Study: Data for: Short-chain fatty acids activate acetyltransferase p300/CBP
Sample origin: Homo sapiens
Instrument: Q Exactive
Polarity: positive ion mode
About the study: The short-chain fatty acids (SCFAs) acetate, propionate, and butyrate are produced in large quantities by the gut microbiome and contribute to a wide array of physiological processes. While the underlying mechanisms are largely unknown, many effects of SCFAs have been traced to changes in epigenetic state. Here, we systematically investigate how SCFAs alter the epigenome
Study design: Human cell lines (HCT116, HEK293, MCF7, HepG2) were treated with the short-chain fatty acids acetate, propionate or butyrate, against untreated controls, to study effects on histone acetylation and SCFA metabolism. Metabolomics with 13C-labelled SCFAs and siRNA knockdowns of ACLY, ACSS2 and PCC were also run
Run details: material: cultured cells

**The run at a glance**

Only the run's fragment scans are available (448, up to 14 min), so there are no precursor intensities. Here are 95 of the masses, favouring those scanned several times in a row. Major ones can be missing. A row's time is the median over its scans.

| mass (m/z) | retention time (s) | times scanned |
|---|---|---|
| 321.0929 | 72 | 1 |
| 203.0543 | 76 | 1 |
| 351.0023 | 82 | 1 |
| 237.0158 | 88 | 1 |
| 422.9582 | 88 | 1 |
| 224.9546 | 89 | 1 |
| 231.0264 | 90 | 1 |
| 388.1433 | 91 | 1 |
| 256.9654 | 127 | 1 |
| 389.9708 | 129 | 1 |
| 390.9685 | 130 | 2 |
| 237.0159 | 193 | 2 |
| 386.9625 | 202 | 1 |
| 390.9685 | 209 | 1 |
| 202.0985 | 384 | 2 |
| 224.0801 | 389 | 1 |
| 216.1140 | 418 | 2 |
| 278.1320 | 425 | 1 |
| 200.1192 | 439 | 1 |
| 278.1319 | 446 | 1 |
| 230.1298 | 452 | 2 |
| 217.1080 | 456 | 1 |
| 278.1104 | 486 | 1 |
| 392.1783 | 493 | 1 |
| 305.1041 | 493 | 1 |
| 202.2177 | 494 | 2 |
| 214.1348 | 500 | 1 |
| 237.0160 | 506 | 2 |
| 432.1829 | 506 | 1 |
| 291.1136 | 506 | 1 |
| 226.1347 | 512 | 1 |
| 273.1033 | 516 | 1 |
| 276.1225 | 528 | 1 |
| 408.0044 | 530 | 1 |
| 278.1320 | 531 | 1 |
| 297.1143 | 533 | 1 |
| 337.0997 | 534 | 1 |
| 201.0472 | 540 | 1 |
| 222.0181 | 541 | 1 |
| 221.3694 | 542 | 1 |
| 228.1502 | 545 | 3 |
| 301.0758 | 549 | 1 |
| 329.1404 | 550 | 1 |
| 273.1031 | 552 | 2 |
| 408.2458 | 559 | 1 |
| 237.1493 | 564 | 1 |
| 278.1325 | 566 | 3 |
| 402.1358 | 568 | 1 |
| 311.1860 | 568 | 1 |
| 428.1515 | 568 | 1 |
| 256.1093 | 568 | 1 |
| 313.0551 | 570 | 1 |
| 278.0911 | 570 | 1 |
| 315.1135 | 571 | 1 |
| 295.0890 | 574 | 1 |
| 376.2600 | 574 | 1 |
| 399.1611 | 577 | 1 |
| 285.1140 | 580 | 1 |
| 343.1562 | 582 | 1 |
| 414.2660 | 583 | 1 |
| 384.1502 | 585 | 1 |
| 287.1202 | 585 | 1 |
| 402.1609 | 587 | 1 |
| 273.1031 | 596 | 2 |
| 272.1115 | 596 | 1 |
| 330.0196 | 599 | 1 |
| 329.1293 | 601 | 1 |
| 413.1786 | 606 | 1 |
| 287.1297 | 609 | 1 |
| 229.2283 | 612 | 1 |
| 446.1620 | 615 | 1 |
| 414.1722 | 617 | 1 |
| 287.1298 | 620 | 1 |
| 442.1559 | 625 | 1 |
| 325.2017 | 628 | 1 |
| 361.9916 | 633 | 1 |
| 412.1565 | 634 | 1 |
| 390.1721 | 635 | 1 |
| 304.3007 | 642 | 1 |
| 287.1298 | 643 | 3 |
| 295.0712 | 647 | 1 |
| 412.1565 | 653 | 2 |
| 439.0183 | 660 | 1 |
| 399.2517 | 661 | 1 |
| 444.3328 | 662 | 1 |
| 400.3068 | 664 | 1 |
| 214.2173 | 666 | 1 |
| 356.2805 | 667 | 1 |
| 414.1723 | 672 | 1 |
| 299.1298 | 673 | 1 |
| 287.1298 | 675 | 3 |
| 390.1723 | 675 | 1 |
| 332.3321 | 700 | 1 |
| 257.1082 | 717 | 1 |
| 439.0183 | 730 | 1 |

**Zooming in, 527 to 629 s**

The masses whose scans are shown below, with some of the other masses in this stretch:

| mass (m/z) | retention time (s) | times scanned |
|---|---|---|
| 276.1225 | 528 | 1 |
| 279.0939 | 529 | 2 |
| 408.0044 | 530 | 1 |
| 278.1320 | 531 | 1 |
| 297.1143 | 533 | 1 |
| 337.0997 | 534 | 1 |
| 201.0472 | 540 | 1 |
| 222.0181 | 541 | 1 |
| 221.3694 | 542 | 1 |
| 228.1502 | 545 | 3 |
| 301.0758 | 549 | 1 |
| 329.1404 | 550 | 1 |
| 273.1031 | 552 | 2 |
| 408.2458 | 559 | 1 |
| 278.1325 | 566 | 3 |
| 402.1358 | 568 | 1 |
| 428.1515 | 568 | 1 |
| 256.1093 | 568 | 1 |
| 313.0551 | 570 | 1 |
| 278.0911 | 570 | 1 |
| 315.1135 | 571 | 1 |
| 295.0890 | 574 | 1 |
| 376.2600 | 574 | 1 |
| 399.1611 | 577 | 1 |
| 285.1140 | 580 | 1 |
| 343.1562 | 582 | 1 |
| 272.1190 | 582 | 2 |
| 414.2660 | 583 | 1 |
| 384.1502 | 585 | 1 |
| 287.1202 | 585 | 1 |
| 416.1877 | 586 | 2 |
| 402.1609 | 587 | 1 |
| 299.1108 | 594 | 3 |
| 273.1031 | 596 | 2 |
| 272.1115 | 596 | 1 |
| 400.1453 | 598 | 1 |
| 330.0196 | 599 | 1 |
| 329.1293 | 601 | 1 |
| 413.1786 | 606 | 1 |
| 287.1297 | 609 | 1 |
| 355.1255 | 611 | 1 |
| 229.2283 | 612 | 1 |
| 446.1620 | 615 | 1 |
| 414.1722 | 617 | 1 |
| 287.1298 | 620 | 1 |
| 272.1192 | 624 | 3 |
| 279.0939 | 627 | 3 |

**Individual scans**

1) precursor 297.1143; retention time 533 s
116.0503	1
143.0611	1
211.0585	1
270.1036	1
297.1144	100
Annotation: Tentative composition C19H13N4+. Estimated probability 0.54.
Peak assignments: m/z 297.1144 C19H13N4+ (precursor) | m/z 270.1036 C18H12N3+ | m/z 143.0611 C9H7N2+ | m/z 116.0503 C8H6N+

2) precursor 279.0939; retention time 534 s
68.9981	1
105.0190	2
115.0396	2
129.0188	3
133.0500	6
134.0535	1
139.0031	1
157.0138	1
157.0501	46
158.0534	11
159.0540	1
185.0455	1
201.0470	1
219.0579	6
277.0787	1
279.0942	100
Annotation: Tentative composition C18H16OP+.

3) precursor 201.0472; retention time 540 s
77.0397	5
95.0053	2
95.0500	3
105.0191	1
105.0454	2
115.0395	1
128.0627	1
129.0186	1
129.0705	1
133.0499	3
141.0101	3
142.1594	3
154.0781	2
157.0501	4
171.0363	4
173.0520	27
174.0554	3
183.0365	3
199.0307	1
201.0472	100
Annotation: Tentative composition C12H10OP+. This scan alone may not settle the call. Estimated probability 0.73.

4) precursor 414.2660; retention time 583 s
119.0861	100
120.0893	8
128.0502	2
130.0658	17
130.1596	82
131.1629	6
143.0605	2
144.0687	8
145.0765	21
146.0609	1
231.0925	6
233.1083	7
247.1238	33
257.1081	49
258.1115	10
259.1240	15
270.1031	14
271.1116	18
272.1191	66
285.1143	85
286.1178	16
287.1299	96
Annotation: Small ions: 145.0765 C9H9N2+, 130.1596 C8H20N+, 130.0658 C9H8N+, 119.0861 C9H11+.

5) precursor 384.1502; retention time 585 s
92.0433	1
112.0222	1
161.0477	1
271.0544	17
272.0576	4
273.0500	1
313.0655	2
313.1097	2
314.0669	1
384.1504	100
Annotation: No confident match or formula.

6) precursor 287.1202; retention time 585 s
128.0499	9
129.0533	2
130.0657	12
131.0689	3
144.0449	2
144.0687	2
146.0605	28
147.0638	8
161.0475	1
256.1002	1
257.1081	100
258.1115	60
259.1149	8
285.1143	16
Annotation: Small ions: 130.0657 C9H8N+, 128.0499 C9H6N+.

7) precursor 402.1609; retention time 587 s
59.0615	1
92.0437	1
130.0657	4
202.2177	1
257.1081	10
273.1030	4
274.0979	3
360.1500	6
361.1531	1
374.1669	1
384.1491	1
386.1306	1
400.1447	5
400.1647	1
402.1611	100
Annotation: Mass differences fit C2H2O to 360.1500. Small ions: 130.0657 C9H8N+. Tentative formulas, best first: C18H30NO5P2+ 0.33.

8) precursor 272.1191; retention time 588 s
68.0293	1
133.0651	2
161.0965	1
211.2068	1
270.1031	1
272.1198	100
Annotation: Ion formula C18H14N3+; adduct and structure open. This scan alone may not settle the call.

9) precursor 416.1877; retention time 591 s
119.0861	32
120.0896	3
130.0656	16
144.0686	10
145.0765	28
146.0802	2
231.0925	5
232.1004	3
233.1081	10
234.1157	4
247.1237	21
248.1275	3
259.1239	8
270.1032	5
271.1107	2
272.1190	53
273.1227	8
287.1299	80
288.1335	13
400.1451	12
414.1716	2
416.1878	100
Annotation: Small ions: 145.0765 C9H9N2+, 130.0656 C9H8N+, 119.0861 C9H11+.

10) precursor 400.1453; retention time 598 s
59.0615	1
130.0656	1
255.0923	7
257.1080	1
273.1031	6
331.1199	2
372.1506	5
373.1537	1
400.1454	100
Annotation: Mass differences fit CO to 372.1506. Small ions: 130.0656 C9H8N+.

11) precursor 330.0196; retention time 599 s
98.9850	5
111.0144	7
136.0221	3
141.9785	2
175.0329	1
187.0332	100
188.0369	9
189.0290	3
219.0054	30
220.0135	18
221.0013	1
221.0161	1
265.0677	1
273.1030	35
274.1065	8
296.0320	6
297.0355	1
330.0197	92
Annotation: Tentative composition C15H12N3S3+. Estimated probability 0.66.
Peak assignments: m/z 330.0197 C15H12N3S3+ (precursor) | m/z 296.0320 C15H10N3S2+ | m/z 220.0135 C10H8N2S2+• | m/z 219.0054 C10H7N2S2+ | m/z 187.0332 C10H7N2S+

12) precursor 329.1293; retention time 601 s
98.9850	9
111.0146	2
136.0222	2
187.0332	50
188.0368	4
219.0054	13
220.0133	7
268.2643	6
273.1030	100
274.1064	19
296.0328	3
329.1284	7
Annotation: Tentative formulas, best first: C13H21N4O4S+ 0.09.

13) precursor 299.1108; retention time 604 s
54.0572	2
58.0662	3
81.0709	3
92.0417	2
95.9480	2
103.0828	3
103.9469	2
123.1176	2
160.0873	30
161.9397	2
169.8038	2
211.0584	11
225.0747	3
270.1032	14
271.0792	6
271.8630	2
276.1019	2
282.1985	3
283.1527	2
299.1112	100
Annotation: Likely Triethyl citrate, CCOC(=O)CC(O)(CC(=O)OCC)C(=O)OCC (C12H20O7, [M+Na]+). Estimated probability 0.79.
Possible structures for C12H20O7 [M+Na]+ (probability): 0.79 Triethyl citrate, CCOC(=O)CC(O)(CC(=O)OCC)C(=O)OCC | 0.21 other
Peak assignments: m/z 299.1112 C12H20NaO7+ (precursor) | m/z 271.0792 C10H16NaO7+ | m/z 225.0747 C9H14NaO5+ | m/z 211.0584 C8H12NaO5+ | m/z 123.1176 C9H15+ | m/z 81.0709 C6H9+

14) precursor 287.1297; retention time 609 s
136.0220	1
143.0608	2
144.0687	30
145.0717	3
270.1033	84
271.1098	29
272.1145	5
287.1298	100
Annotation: Tentative composition C18H15N4+. Estimated probability 0.67.
Possible structures for C18H14N4 [M+H]+ (probability): 0.11 Nc1ccc(-c2ccc(N)c3cccnc23)c2ncccc12 (in silico) | 0.89 other
Peak assignments: m/z 287.1298 C18H15N4+ (precursor) | m/z 270.1033 C18H12N3+ | m/z 144.0687 C9H8N2+•

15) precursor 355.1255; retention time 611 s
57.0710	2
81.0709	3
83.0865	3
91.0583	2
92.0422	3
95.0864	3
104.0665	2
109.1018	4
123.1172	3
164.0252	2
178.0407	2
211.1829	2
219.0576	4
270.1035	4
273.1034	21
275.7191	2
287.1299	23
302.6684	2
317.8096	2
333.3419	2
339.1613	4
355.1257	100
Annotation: Small ions: 123.1172 C9H15+, 109.1018 C8H13+.

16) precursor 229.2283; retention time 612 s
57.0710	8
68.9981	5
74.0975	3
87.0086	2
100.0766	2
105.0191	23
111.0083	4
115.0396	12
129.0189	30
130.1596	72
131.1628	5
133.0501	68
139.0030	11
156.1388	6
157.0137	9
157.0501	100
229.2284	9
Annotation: C13H29N2O+; most likely C13H28N2O as [M+H]+. No structure assigned. Much of the strong signal is not assigned to this ion.

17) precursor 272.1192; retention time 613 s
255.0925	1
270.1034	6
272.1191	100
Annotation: C18H14N3+; most likely C18H13N3 as [M+H]+. No structure assigned.

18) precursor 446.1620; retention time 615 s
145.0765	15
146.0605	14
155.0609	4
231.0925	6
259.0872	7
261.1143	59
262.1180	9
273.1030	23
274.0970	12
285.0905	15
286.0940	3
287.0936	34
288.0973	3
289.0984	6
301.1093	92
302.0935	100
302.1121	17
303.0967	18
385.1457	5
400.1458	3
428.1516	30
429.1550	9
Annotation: Mass differences fit H2O to 428.1516. Small ions: 145.0765 C9H9N2+. Tentative formulas, best first: C19H24N7O4S+ 0.09.

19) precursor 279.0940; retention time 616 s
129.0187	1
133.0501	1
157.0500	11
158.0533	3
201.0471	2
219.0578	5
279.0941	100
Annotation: Tentative composition C18H16OP+.

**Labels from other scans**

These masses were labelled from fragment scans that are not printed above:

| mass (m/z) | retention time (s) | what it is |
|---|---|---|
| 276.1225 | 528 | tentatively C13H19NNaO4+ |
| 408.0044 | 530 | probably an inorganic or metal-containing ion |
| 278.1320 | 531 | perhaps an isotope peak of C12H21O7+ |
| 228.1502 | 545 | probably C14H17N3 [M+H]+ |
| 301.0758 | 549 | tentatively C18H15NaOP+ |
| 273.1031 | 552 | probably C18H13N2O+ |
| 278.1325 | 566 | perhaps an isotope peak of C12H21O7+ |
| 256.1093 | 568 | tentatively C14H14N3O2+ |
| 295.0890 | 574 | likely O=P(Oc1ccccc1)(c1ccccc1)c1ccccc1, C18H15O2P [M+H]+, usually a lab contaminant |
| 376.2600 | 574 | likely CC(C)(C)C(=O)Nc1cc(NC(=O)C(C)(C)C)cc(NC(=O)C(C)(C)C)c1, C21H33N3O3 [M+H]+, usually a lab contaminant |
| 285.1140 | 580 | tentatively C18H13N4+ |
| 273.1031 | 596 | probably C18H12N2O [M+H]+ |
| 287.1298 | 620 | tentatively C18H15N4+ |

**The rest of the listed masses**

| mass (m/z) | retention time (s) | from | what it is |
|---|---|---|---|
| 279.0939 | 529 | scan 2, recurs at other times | tentatively C18H16OP+ (perhaps background, or a peak's tail) |
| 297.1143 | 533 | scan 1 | tentatively C19H13N4+ |
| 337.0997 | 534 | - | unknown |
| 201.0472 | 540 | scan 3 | tentatively C12H10OP+ |
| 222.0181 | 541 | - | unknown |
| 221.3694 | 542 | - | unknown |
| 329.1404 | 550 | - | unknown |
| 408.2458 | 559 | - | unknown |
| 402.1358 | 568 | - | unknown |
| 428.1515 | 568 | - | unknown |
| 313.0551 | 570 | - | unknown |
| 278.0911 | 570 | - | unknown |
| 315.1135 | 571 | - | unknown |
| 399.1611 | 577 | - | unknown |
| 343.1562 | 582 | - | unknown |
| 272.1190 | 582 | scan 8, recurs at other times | probably C18H14N3+ (perhaps background, or a peak's tail) |
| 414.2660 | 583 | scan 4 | unknown |
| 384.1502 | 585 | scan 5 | unknown |
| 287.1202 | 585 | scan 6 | unknown |
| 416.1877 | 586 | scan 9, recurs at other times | unknown (perhaps background, or a peak's tail) |
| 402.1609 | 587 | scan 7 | unknown |
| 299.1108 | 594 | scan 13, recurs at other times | likely Triethyl citrate, C12H20O7 [M+Na]+, usually a lab contaminant (perhaps background, or a peak's tail) |
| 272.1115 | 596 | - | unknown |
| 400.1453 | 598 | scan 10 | unknown |
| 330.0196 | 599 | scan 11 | tentatively C15H12N3S3+ |
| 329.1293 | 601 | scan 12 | unknown |
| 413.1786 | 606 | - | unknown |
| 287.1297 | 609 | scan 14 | tentatively C18H15N4+ |
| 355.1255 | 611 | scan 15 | unknown |
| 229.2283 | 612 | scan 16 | probably C13H28N2O [M+H]+ (the spectrum may be mixed) |
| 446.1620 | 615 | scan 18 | unknown |
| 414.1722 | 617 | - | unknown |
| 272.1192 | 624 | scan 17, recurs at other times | probably C18H13N3 [M+H]+ (perhaps background, or a peak's tail) |
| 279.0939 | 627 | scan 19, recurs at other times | tentatively C18H16OP+ (perhaps background, or a peak's tail) |